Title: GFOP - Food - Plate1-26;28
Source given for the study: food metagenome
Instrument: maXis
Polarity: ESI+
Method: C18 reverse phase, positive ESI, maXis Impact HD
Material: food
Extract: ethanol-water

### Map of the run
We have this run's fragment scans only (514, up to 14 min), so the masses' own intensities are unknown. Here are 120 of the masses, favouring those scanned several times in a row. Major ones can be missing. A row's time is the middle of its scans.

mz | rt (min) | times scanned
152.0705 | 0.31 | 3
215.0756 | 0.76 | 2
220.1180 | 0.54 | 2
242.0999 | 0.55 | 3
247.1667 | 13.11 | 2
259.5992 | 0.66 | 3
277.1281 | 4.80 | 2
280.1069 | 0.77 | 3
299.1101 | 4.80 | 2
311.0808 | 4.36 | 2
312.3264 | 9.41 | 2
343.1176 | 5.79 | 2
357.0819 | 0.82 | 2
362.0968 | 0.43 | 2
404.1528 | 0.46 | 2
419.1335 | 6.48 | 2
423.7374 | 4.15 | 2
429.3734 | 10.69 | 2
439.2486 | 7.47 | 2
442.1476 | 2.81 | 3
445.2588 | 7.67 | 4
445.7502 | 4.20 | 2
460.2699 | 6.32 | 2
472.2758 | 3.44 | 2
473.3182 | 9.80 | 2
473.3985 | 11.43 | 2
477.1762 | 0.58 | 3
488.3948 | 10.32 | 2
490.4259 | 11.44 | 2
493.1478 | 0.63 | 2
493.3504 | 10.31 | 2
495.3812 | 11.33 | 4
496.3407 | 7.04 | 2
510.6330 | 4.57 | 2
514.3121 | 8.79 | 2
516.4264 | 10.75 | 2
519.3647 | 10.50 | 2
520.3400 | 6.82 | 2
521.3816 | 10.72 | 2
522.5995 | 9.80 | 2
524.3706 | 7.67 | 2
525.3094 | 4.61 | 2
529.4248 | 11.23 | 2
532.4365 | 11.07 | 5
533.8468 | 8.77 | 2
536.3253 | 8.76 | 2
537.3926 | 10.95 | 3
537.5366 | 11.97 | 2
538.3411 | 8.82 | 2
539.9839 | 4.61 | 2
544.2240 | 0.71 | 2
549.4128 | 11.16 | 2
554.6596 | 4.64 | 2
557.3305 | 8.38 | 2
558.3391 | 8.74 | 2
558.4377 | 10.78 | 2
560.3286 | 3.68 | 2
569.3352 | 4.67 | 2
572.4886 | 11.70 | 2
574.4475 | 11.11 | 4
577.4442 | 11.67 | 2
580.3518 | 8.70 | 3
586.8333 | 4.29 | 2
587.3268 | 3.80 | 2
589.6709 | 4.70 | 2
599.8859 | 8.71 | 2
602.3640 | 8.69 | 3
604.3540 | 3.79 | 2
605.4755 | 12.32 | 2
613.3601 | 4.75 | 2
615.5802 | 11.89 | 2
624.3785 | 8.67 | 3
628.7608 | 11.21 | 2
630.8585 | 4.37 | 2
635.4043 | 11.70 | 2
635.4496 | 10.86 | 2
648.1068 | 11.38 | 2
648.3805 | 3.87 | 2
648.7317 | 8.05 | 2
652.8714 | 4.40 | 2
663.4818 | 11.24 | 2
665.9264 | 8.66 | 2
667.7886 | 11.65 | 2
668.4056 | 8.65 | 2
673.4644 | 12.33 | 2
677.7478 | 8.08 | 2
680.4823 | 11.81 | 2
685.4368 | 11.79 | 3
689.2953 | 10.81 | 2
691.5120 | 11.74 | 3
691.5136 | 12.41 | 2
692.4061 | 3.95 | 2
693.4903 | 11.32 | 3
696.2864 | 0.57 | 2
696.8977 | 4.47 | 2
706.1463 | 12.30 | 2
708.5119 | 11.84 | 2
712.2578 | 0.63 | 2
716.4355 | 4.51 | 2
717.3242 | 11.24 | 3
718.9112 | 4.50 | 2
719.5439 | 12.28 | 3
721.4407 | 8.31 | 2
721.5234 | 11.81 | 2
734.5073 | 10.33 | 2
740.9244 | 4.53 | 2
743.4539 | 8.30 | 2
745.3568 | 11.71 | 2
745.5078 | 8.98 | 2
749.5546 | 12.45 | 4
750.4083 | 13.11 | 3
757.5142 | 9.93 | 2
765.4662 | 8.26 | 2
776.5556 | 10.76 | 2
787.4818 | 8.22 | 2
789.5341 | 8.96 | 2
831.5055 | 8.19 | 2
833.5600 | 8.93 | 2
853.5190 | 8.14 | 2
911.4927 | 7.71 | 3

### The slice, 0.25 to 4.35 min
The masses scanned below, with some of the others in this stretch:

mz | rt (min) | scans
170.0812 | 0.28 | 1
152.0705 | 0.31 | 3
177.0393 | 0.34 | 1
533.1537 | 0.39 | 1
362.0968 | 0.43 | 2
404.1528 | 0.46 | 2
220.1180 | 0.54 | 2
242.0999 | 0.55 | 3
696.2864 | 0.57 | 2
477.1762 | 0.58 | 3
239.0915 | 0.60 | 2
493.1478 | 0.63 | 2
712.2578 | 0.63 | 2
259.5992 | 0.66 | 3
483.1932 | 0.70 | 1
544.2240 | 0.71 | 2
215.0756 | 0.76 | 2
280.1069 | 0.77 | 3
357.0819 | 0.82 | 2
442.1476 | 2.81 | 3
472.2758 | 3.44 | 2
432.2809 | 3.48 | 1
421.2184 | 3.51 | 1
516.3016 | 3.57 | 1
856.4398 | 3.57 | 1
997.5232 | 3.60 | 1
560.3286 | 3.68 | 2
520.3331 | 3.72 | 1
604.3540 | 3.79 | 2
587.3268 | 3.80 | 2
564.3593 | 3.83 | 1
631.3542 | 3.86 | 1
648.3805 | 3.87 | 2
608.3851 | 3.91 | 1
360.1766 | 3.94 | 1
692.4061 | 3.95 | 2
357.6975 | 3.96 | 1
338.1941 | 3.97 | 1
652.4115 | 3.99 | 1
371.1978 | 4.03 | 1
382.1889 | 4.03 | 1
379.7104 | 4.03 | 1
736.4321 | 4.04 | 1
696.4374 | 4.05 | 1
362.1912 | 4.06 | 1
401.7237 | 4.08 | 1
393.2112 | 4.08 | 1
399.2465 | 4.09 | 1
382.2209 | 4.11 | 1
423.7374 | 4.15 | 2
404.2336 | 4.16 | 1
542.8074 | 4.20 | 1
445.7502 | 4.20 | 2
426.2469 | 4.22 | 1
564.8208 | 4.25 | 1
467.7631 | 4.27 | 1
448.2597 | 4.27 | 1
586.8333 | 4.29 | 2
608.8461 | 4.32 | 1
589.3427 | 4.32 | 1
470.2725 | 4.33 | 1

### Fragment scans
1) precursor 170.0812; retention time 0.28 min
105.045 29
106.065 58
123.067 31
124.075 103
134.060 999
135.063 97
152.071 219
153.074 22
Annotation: Level 2: pyridoxine | C8H11NO3 | [M+H]+ | C(O)c1c(CO)cnc(C)c1O.
Assigned peaks: 106.065 = C7H8N+ (CH2O2 + H2O lost) | 124.075 = C7H10NO+ (CH2O2 lost) | 134.060 = C8H8NO+ (2 H2O lost) | 152.071 = C8H10NO2+ (H2O lost)

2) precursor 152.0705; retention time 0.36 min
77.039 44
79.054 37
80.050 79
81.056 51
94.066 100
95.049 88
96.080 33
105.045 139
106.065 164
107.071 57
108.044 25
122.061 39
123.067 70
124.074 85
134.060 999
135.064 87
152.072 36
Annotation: Appears at about the same time as scan 1, and the two masses fit one molecule, C8H11NO3, as [M+H]+ there and [M+H-H2O]+ here. That would make the ion C8H10NO2+.
Assigned peaks: 77.039 = C6H5+ (C2H5NO2 lost) | 80.050 = C5H6N+ (C3H4O2 lost) | 94.066 = C6H8N+ (C2H2O2 lost) | 95.049 = C6H7O+ (C2H3NO lost) | 106.065 = C7H8N+ (CH2O2 lost) | 124.074 = C7H10NO+ (CO lost) | 134.060 = C8H8NO+ (H2O lost)

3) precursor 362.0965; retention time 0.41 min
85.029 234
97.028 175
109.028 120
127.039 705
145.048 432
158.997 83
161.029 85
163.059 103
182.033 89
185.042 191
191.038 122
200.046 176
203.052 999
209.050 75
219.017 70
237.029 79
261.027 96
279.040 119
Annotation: Fragments with one fitting formula: 127.039 C6H7O3+, 109.028 C6H5O2+, 85.029 C4H5O2+.

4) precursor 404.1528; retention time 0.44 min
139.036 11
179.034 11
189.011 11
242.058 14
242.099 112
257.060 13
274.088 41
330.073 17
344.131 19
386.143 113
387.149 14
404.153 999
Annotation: Likely formula C15H27NO10 ([M+Na]+, ion C15H27NNaO10+). (p = 0.92).
Assigned peaks: 139.036 = C5H8NaO3+ | 179.034 = C9H7O4+ | 242.099 = C9H17NNaO5+ | 344.131 = C13H23NNaO8+ (C2H4O2 lost) | 386.143 = C15H25NNaO9+ (H2O lost) | 404.153 = precursor

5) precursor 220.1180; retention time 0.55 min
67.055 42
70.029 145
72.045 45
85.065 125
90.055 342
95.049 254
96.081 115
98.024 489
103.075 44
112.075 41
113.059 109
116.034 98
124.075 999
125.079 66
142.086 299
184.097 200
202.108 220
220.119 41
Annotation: [M+H]+ of C9H17NO5. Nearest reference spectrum pantothenic acid, CC(C)(CO)C(O)C(=O)NCCC(=O)O; the fit is partial, so an isomer is as likely. Class: Organooxygen compounds.
Assigned peaks: 67.055 = C5H7+ | 70.029 = C3H4NO+ | 72.045 = C3H6NO+ | 85.065 = C5H9O+ | 90.055 = C3H8NO2+ | 95.049 = C6H7O+ | 96.081 = C6H10N+ | 98.024 = C4H4NO2+ | 103.075 = C5H11O2+ | 112.075 = C6H10NO+ | 113.059 = C6H9O2+ | 116.034 = C4H6NO3+ | 124.075 = C7H10NO+ | 142.086 = C7H12NO2+ (C2H6O3 lost) | 184.097 = C9H14NO3+ (2 H2O lost) | 220.119 = precursor

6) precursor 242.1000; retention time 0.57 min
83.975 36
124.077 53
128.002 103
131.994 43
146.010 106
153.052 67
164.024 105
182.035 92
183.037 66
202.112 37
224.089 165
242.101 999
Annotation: Elutes with scan 5, and together they fit one molecule, C9H17NO5, as [M+H]+ there and [M+Na]+ here. That would make the ion C9H17NNaO5+.

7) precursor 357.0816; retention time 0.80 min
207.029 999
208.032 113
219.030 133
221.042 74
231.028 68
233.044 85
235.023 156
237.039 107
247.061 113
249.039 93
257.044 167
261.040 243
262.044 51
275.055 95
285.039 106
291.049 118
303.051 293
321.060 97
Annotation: Likely formula C15H16O10 ([M+H]+, ion C15H17O10+). (p = 0.98).
Assigned peaks: 207.029 = C10H7O5+ | 231.028 = C12H7O5+ | 233.044 = C12H9O5+ | 235.023 = C11H7O6+ | 237.039 = C11H9O6+ | 249.039 = C12H9O6+ | 257.044 = C14H9O5+ | 275.055 = C14H11O6+ | 285.039 = C15H9O6+ | 291.049 = C14H11O7+ | 303.051 = C15H11O7+ (3 H2O lost) | 321.060 = C15H13O8+ (2 H2O lost)

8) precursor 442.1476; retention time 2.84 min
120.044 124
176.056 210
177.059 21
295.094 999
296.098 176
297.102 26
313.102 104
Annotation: Level 2: folic acid | C19H19N7O6 | [M+H]+ | Nc1nc(=O)c2nc(CNc3ccc(C(=O)NC(CCC(=O)O)C(=O)O)cc3)cnc2[nH]1.
Assigned peaks: 120.044 = C7H6NO+ | 176.056 = C7H6N5O+ (*Cc1cnc2[nH]c(N)nc(=O)c2n1) | 295.094 = C14H11N6O2+ (*C(=O)c1ccc(NCc2cnc3[nH]c(N)nc(=O)c3n2)cc1) | 313.102 = C11H15N5O6+•

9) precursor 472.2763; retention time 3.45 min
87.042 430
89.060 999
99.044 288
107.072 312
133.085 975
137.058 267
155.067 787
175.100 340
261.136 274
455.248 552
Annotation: Ion formula C20H42NO11+; adduct and structure open. A better scan would help confirm this. (p = 0.94).
Assigned peaks: 89.060 = C4H9O2+ | 99.044 = C5H7O2+ | 133.085 = C6H13O3+ | 455.248 = C20H39O11+ (NH3 lost)

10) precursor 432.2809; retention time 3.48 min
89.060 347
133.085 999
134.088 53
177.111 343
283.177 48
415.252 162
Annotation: [M+NH4]+ of C18H38O10, probably Nonaethylene glycol, OCCOCCOCCOCCOCCOCCOCCOCCOCCO. (p = 0.86). Likely class: Organooxygen compounds.
Ranked candidates for C18H38O10 [M+NH4]+: Nonaethylene glycol, OCCOCCOCCOCCOCCOCCOCCOCCOCCO, p=86% | not listed, p=14%
Assigned peaks: 89.060 = C4H9O2+ (*CCOCCO) | 133.085 = C6H13O3+ (*CCOCCOCCO) | 177.111 = C8H17O4+ (*CCOCCOCCOCCO) | 415.252 = C18H39O10+ (NH3 lost)

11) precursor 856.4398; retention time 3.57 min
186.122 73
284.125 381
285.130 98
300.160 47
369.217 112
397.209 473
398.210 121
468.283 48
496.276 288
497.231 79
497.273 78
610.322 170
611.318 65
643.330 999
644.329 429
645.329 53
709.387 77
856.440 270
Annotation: Likely formula C37H61N9O14 ([M+H]+, ion C37H62N9O14+). (p = 0.84). Likely class: Carboxylic acids and derivatives.
Ranked candidates for C37H61N9O14 [M+H]+: CCC(C)C(NC(=O)C(CCC(=O)O)NC(=O)CNC(=O)C1CCCN1C(=O)C(NC(=O)C(N)CC(N)=O)C(C)C)C(=O)NC(C(=O)NC(CCC(=O)O)C(=O)O)C(C)C (in silico), p=7% | CC(C)CC(NC(=O)C(CCC(=O)O)NC(=O)CNC(=O)C1CCCN1C(=O)C(NC(=O)C(N)CC(N)=O)C(C)C)C(=O)NC(C(=O)NC(CCC(=O)O)C(=O)O)C(C)C (in silico), p=4% | not listed, p=89%
Assigned peaks: 300.160 = C18H22NO3+ | 369.217 = C22H29N2O3+ | 610.322 = C31H48NO11+ | 856.440 = precursor

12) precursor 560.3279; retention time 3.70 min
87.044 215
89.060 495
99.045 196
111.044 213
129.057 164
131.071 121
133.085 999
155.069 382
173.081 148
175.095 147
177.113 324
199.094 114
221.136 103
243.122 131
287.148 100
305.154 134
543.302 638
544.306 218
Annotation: Likely formula C24H46O13 ([M+NH4]+, ion C24H50NO13+). (p = 0.98).
Assigned peaks: 87.044 = C4H7O2+ | 89.060 = C4H9O2+ | 111.044 = C6H7O2+ | 133.085 = C6H13O3+ | 155.069 = C8H11O3+ | 173.081 = C8H13O4+ | 177.113 = C8H17O4+ | 243.122 = C12H19O5+ | 287.148 = C14H23O6+ | 305.154 = C21H21O2+ | 543.302 = C24H47O13+ (NH3 lost)

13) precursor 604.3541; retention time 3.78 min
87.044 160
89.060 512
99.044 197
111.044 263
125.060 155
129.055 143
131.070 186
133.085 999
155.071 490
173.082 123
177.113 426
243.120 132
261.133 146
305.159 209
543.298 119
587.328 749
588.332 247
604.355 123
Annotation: Likely formula C26H50O14 ([M+NH4]+, ion C26H54NO14+). (p = 0.94).
Assigned peaks: 87.044 = C4H7O2+ | 89.060 = C4H9O2+ | 99.044 = C5H7O2+ | 111.044 = C6H7O2+ | 125.060 = C7H9O2+ | 129.055 = C6H9O3+ | 131.070 = C6H11O3+ | 133.085 = C6H13O3+ | 155.071 = C8H11O3+ | 261.133 = C12H21O6+ | 305.159 = C14H25O7+ | 543.298 = C24H47O13+ (C2H7NO lost) | 587.328 = C26H51O14+ (NH3 lost) | 604.355 = precursor

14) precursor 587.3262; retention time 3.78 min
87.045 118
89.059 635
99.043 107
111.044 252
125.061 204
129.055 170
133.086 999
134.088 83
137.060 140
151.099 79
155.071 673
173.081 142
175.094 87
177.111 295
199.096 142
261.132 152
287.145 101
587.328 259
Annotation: Elutes with scan 13, and the two masses fit one molecule, C26H50O14, as [M+NH4]+ there and [M+H]+ here. The ion is then C26H51O14+.
Assigned peaks: 89.059 = C4H9O2+ | 111.044 = C6H7O2+ | 129.055 = C6H9O3+ | 133.086 = C6H13O3+ | 137.060 = C8H9O2+ | 155.071 = C8H11O3+ | 173.081 = C8H13O4+ | 199.096 = C10H15O4+ | 261.132 = C12H21O6+ | 587.328 = precursor

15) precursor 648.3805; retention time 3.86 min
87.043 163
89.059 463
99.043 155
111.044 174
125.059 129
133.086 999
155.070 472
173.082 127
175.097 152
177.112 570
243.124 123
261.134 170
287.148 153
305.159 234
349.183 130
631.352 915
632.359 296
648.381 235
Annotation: Likely formula C28H54O15 ([M+NH4]+, ion C28H58NO15+). (p = 0.94).
Ranked candidates for C28H54O15 [M+NH4]+: OCCOCCOCCOCCOCCOCCOC1COC2C(OCCOCCOCCOCCOCCO)COC12 (in silico), p=8% | O=C(O)CCCCC(=O)OCCOCCOCCOCCOCCOCCOCCOCCOCCOCCOCCO, p=5% | not listed, p=87%
Assigned peaks: 87.043 = C4H7O2+ | 89.059 = C4H9O2+ | 99.043 = C5H7O2+ | 111.044 = C6H7O2+ | 125.059 = C7H9O2+ | 133.086 = C6H13O3+ | 155.070 = C8H11O3+ | 177.112 = C8H17O4+ | 287.148 = C14H23O6+ | 305.159 = C14H25O7+ | 349.183 = C26H23N+• | 631.352 = C28H55O15+ (NH3 lost) | 648.381 = precursor

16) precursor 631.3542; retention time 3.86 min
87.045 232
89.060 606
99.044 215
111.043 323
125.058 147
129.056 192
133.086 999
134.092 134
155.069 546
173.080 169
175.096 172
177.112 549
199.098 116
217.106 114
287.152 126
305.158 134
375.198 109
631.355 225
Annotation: Appears at about the same time as scan 15, and together they fit one molecule, C28H54O15, as [M+NH4]+ there and [M+H]+ here. The ion is then C28H55O15+.
Assigned peaks: 87.045 = C4H7O2+ | 89.060 = C4H9O2+ | 99.044 = C5H7O2+ | 111.043 = C6H7O2+ | 133.086 = C6H13O3+ | 155.069 = C8H11O3+ | 175.096 = C8H15O4+ | 177.112 = C8H17O4+ | 217.106 = C10H17O5+ | 631.355 = precursor

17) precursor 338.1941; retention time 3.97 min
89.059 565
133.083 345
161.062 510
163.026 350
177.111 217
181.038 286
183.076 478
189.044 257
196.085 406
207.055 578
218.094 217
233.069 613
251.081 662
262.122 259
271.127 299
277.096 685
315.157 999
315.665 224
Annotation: Ion formula C16H29NNaO5+; adduct and structure open. This ion alone may not settle the call. Much of the strong signal is not assigned to this ion.

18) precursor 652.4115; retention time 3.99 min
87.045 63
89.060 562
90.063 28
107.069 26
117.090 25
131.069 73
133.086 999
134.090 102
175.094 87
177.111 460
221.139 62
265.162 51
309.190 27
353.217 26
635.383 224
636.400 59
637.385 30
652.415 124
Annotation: Level 3: C28H58O15 | [M+NH4]+ | HO-PEG14-OH or isomer | OCCOCCOCCOCCOCCOCCOCCOCCOCCOCCOCCOCCOCCOCCO.
Assigned peaks: 87.045 = C4H7O2+ | 89.060 = C4H9O2+ | 117.090 = C6H13O2+ | 131.069 = C6H11O3+ | 133.086 = C6H13O3+ | 177.111 = C8H17O4+ | 353.217 = C16H33O8+ | 652.415 = precursor

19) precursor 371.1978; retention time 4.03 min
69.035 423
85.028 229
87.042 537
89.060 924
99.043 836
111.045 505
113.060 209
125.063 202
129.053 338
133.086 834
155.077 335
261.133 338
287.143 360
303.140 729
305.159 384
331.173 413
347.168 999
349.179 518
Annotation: Fragments with one fitting formula: 133.086 C6H13O3+, 113.060 C6H9O2+, 89.060 C4H9O2+, 85.028 C4H5O2+.

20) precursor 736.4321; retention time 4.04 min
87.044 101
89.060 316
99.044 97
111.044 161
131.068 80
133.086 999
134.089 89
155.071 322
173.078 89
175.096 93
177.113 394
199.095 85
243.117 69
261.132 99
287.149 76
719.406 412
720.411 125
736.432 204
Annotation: Best ion formula, uncertain: C32H66NO17+. (p = 0.56).
Assigned peaks: 87.044 = C4H7O2+ | 89.060 = C4H9O2+ | 99.044 = C5H7O2+ | 111.044 = C6H7O2+ | 133.086 = C6H13O3+ | 175.096 = C8H15O4+ | 177.113 = C8H17O4+ | 243.117 = C19H15+ | 261.132 = C12H21O6+ | 287.149 = C14H23O6+ | 719.406 = C32H63O17+ (NH3 lost) | 736.432 = precursor

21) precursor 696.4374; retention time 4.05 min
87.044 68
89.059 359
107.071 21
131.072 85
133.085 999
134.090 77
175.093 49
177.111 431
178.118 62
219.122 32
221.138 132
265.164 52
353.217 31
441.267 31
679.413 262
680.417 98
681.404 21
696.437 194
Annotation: [M+NH4]+ of C30H62O16, probably HO-PEG15-OH, OCCOCCOCCOCCOCCOCCOCCOCCOCCOCCOCCOCCOCCOCCOCCO. (p = 0.75). Likely class: Organooxygen compounds.
Ranked candidates for C30H62O16 [M+NH4]+: HO-PEG15-OH, OCCOCCOCCOCCOCCOCCOCCOCCOCCOCCOCCOCCOCCOCCOCCO, p=75% | not listed, p=25%
Assigned peaks: 87.044 = C4H7O2+ | 89.059 = C4H9O2+ (*CCOCCO) | 133.085 = C6H13O3+ (*CCOCCOCCO) | 177.111 = C8H17O4+ (*CCOCCOCCOCCO) | 221.138 = C10H21O5+ (*CCOCCOCCOCCOCCO) | 265.164 = C12H25O6+ (*CCOCCOCCOCCOCCOCCO) | 696.437 = precursor

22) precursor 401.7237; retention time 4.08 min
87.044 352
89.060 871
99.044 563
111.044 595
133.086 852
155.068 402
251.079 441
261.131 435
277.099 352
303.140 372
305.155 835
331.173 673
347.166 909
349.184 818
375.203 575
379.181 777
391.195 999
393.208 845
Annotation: Fragments with one fitting formula: 133.086 C6H13O3+, 111.044 C6H7O2+, 99.044 C5H7O2+, 89.060 C4H9O2+, 87.044 C4H7O2+.

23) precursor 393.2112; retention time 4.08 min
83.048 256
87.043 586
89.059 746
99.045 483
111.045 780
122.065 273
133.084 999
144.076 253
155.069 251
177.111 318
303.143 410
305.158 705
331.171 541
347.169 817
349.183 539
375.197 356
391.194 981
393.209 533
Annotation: Best ion formula, uncertain: C16H34NaO9+.

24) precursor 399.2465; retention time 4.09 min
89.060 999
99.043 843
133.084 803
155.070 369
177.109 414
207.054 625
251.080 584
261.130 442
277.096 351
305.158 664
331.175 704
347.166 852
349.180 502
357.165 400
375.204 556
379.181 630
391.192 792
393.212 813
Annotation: Fragments with one fitting formula: 155.070 C8H11O3+, 89.060 C4H9O2+.

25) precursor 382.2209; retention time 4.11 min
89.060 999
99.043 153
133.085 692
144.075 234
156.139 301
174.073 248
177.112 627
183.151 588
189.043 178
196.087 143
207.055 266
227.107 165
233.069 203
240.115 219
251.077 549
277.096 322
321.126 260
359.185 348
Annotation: Fragments with one fitting formula: 89.060 C4H9O2+.

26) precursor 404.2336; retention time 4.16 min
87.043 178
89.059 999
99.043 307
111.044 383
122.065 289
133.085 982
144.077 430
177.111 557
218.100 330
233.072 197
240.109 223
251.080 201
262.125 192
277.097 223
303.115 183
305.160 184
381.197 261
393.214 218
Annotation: Fragments with one fitting formula: 133.085 C6H13O3+, 111.044 C6H7O2+, 89.059 C4H9O2+.

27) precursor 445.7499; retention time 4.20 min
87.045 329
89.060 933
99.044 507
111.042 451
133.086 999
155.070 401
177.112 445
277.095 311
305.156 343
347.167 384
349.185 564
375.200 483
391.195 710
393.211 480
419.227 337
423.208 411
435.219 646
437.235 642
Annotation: Fragments with one fitting formula: 155.070 C8H11O3+, 133.086 C6H13O3+, 99.044 C5H7O2+, 89.060 C4H9O2+, 87.045 C4H7O2+.

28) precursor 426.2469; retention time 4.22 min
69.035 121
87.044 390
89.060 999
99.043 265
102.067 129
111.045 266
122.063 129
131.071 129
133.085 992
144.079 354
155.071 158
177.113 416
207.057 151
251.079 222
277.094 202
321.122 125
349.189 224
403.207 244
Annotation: Fragments with one fitting formula: 155.071 C8H11O3+, 89.060 C4H9O2+, 87.044 C4H7O2+.

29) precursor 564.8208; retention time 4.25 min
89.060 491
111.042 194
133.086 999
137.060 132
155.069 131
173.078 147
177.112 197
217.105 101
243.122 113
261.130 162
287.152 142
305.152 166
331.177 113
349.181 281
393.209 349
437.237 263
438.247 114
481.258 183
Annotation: Fragments with one fitting formula: 137.060 C8H9O2+, 133.086 C6H13O3+, 89.060 C4H9O2+.

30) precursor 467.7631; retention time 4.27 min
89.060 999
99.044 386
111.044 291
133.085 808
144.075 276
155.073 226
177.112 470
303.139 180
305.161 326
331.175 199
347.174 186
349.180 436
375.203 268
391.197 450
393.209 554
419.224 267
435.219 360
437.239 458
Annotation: Fragments with one fitting formula: 111.044 C6H7O2+, 99.044 C5H7O2+, 89.060 C4H9O2+.

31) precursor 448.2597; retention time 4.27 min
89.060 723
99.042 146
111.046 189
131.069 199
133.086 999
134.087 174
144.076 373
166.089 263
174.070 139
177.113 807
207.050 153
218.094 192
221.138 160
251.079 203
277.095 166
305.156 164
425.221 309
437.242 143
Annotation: Fragments with one fitting formula: 144.076 C5H10N3O2+, 133.086 C6H13O3+, 89.060 C4H9O2+.

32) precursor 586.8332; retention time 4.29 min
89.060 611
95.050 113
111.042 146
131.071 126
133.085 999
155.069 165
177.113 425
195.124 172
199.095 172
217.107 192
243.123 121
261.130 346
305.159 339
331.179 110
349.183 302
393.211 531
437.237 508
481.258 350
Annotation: Fragments with one fitting formula: 133.085 C6H13O3+, 89.060 C4H9O2+.

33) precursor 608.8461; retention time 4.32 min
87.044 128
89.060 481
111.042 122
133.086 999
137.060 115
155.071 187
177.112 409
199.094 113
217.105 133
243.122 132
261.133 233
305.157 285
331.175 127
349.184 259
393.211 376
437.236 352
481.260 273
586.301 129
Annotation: Fragments with one fitting formula: 155.071 C8H11O3+, 137.060 C8H9O2+, 133.086 C6H13O3+, 89.060 C4H9O2+, 87.044 C4H7O2+.

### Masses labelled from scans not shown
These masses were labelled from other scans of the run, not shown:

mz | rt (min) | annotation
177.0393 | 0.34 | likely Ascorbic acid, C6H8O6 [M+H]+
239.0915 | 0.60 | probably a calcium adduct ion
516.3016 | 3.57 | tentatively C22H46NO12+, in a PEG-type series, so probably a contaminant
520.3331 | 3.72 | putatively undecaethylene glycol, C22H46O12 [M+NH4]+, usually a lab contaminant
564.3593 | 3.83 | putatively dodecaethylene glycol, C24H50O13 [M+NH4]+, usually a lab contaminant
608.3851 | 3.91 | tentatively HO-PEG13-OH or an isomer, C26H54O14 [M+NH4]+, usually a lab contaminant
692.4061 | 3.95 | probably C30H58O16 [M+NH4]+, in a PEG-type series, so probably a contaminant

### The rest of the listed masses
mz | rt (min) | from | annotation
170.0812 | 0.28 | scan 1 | putatively pyridoxine, C8H11NO3 [M+H]+
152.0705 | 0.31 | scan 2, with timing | probably [M+H-H2O]+ of the molecule that gives 170.0812 (putatively pyridoxine)
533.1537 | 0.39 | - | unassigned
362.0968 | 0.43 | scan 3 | unassigned
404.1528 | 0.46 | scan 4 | probably C15H27NO10 [M+Na]+
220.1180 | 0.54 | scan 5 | tentatively pantothenic acid or an isomer, C9H17NO5 [M+H]+
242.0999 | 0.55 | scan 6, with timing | probably [M+Na]+ of the molecule that gives 220.1180 (tentatively pantothenic acid or an isomer)
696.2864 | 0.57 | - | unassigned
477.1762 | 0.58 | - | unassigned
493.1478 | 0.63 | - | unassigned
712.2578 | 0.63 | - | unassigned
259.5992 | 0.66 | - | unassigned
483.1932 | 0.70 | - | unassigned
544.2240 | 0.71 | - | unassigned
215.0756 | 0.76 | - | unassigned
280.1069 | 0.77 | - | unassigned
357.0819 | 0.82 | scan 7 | probably C15H16O10 [M+H]+
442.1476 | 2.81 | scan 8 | putatively folic acid, C19H19N7O6 [M+H]+
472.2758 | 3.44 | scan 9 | probably C20H42NO11+, in a PEG-type series, so probably a contaminant
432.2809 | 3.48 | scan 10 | likely Nonaethylene glycol, C18H38O10 [M+NH4]+, usually a lab contaminant
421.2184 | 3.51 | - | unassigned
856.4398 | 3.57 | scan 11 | probably C37H61N9O14 [M+H]+
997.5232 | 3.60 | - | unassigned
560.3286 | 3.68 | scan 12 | probably C24H46O13 [M+NH4]+, in a PEG-type series, so probably a contaminant
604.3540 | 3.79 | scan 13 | probably C26H50O14 [M+NH4]+, in a PEG-type series, so probably a contaminant
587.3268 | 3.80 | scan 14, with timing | probably [M+H]+ of the molecule that gives 604.3540 (C26H50O14), in a PEG-type series, so probably a contaminant
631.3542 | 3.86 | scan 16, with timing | probably [M+H]+ of the molecule that gives 648.3805 (C28H54O15), in a PEG-type series, so probably a contaminant
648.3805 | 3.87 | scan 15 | probably C28H54O15 [M+NH4]+, in a PEG-type series, so probably a contaminant
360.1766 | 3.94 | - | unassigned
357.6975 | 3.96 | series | likely an ethoxylated polymer, one of a series with steps of C2H4O
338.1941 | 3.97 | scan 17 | probably C16H29NNaO5+ (the spectrum may be mixed)
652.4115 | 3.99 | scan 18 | tentatively HO-PEG14-OH or an isomer, C28H58O15 [M+NH4]+, usually a lab contaminant
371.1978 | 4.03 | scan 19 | unassigned
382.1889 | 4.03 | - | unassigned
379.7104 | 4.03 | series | likely an ethoxylated polymer, one of a series with steps of C2H4O
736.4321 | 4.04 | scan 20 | tentatively C32H66NO17+, in a PEG-type series, so probably a contaminant
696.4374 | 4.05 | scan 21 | likely HO-PEG15-OH, C30H62O16 [M+NH4]+, usually a lab contaminant
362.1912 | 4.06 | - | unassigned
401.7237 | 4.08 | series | likely an ethoxylated polymer, one of a series with steps of C2H4O
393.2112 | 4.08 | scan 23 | tentatively C16H34NaO9+
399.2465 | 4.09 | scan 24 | unassigned
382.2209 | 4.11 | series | likely an ethoxylated polymer, one of a series with steps of C2H4O
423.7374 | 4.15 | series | likely an ethoxylated polymer, one of a series with steps of C2H4O
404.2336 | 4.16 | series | likely an ethoxylated polymer, one of a series with steps of C2H4O
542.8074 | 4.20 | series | likely an ethoxylated polymer, one of a series with steps of C2H4O
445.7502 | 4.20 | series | likely an ethoxylated polymer, one of a series with steps of C2H4O
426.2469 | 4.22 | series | likely an ethoxylated polymer, one of a series with steps of C2H4O
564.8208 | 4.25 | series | likely an ethoxylated polymer, one of a series with steps of C2H4O
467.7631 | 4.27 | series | likely an ethoxylated polymer, one of a series with steps of C2H4O
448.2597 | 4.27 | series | likely an ethoxylated polymer, one of a series with steps of C2H4O
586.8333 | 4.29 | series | likely an ethoxylated polymer, one of a series with steps of C2H4O
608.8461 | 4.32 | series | likely an ethoxylated polymer, one of a series with steps of C2H4O
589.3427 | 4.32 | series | likely an ethoxylated polymer, one of a series with steps of C2H4O
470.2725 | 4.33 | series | likely an ethoxylated polymer, one of a series with steps of C2H4O

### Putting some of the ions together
- At 0.28 min, 2 masses probably come from one molecule, putatively pyridoxine (C8H11NO3): 170.0812 [M+H]+ and 152.0705 [M+H-H2O]+.
- At 0.54 min, 2 masses probably come from one molecule, tentatively pantothenic acid or an isomer (C9H17NO5): 220.1180 [M+H]+ and 242.0999 [M+Na]+.
- At 3.79 min, 2 masses probably come from one molecule, C26H50O14, in a PEG-type series, so probably a contaminant: 604.3540 [M+NH4]+ and 587.3268 [M+H]+.
- At 3.87 min, 2 masses probably come from one molecule, C28H54O15, in a PEG-type series, so probably a contaminant: 648.3805 [M+NH4]+ and 631.3542 [M+H]+.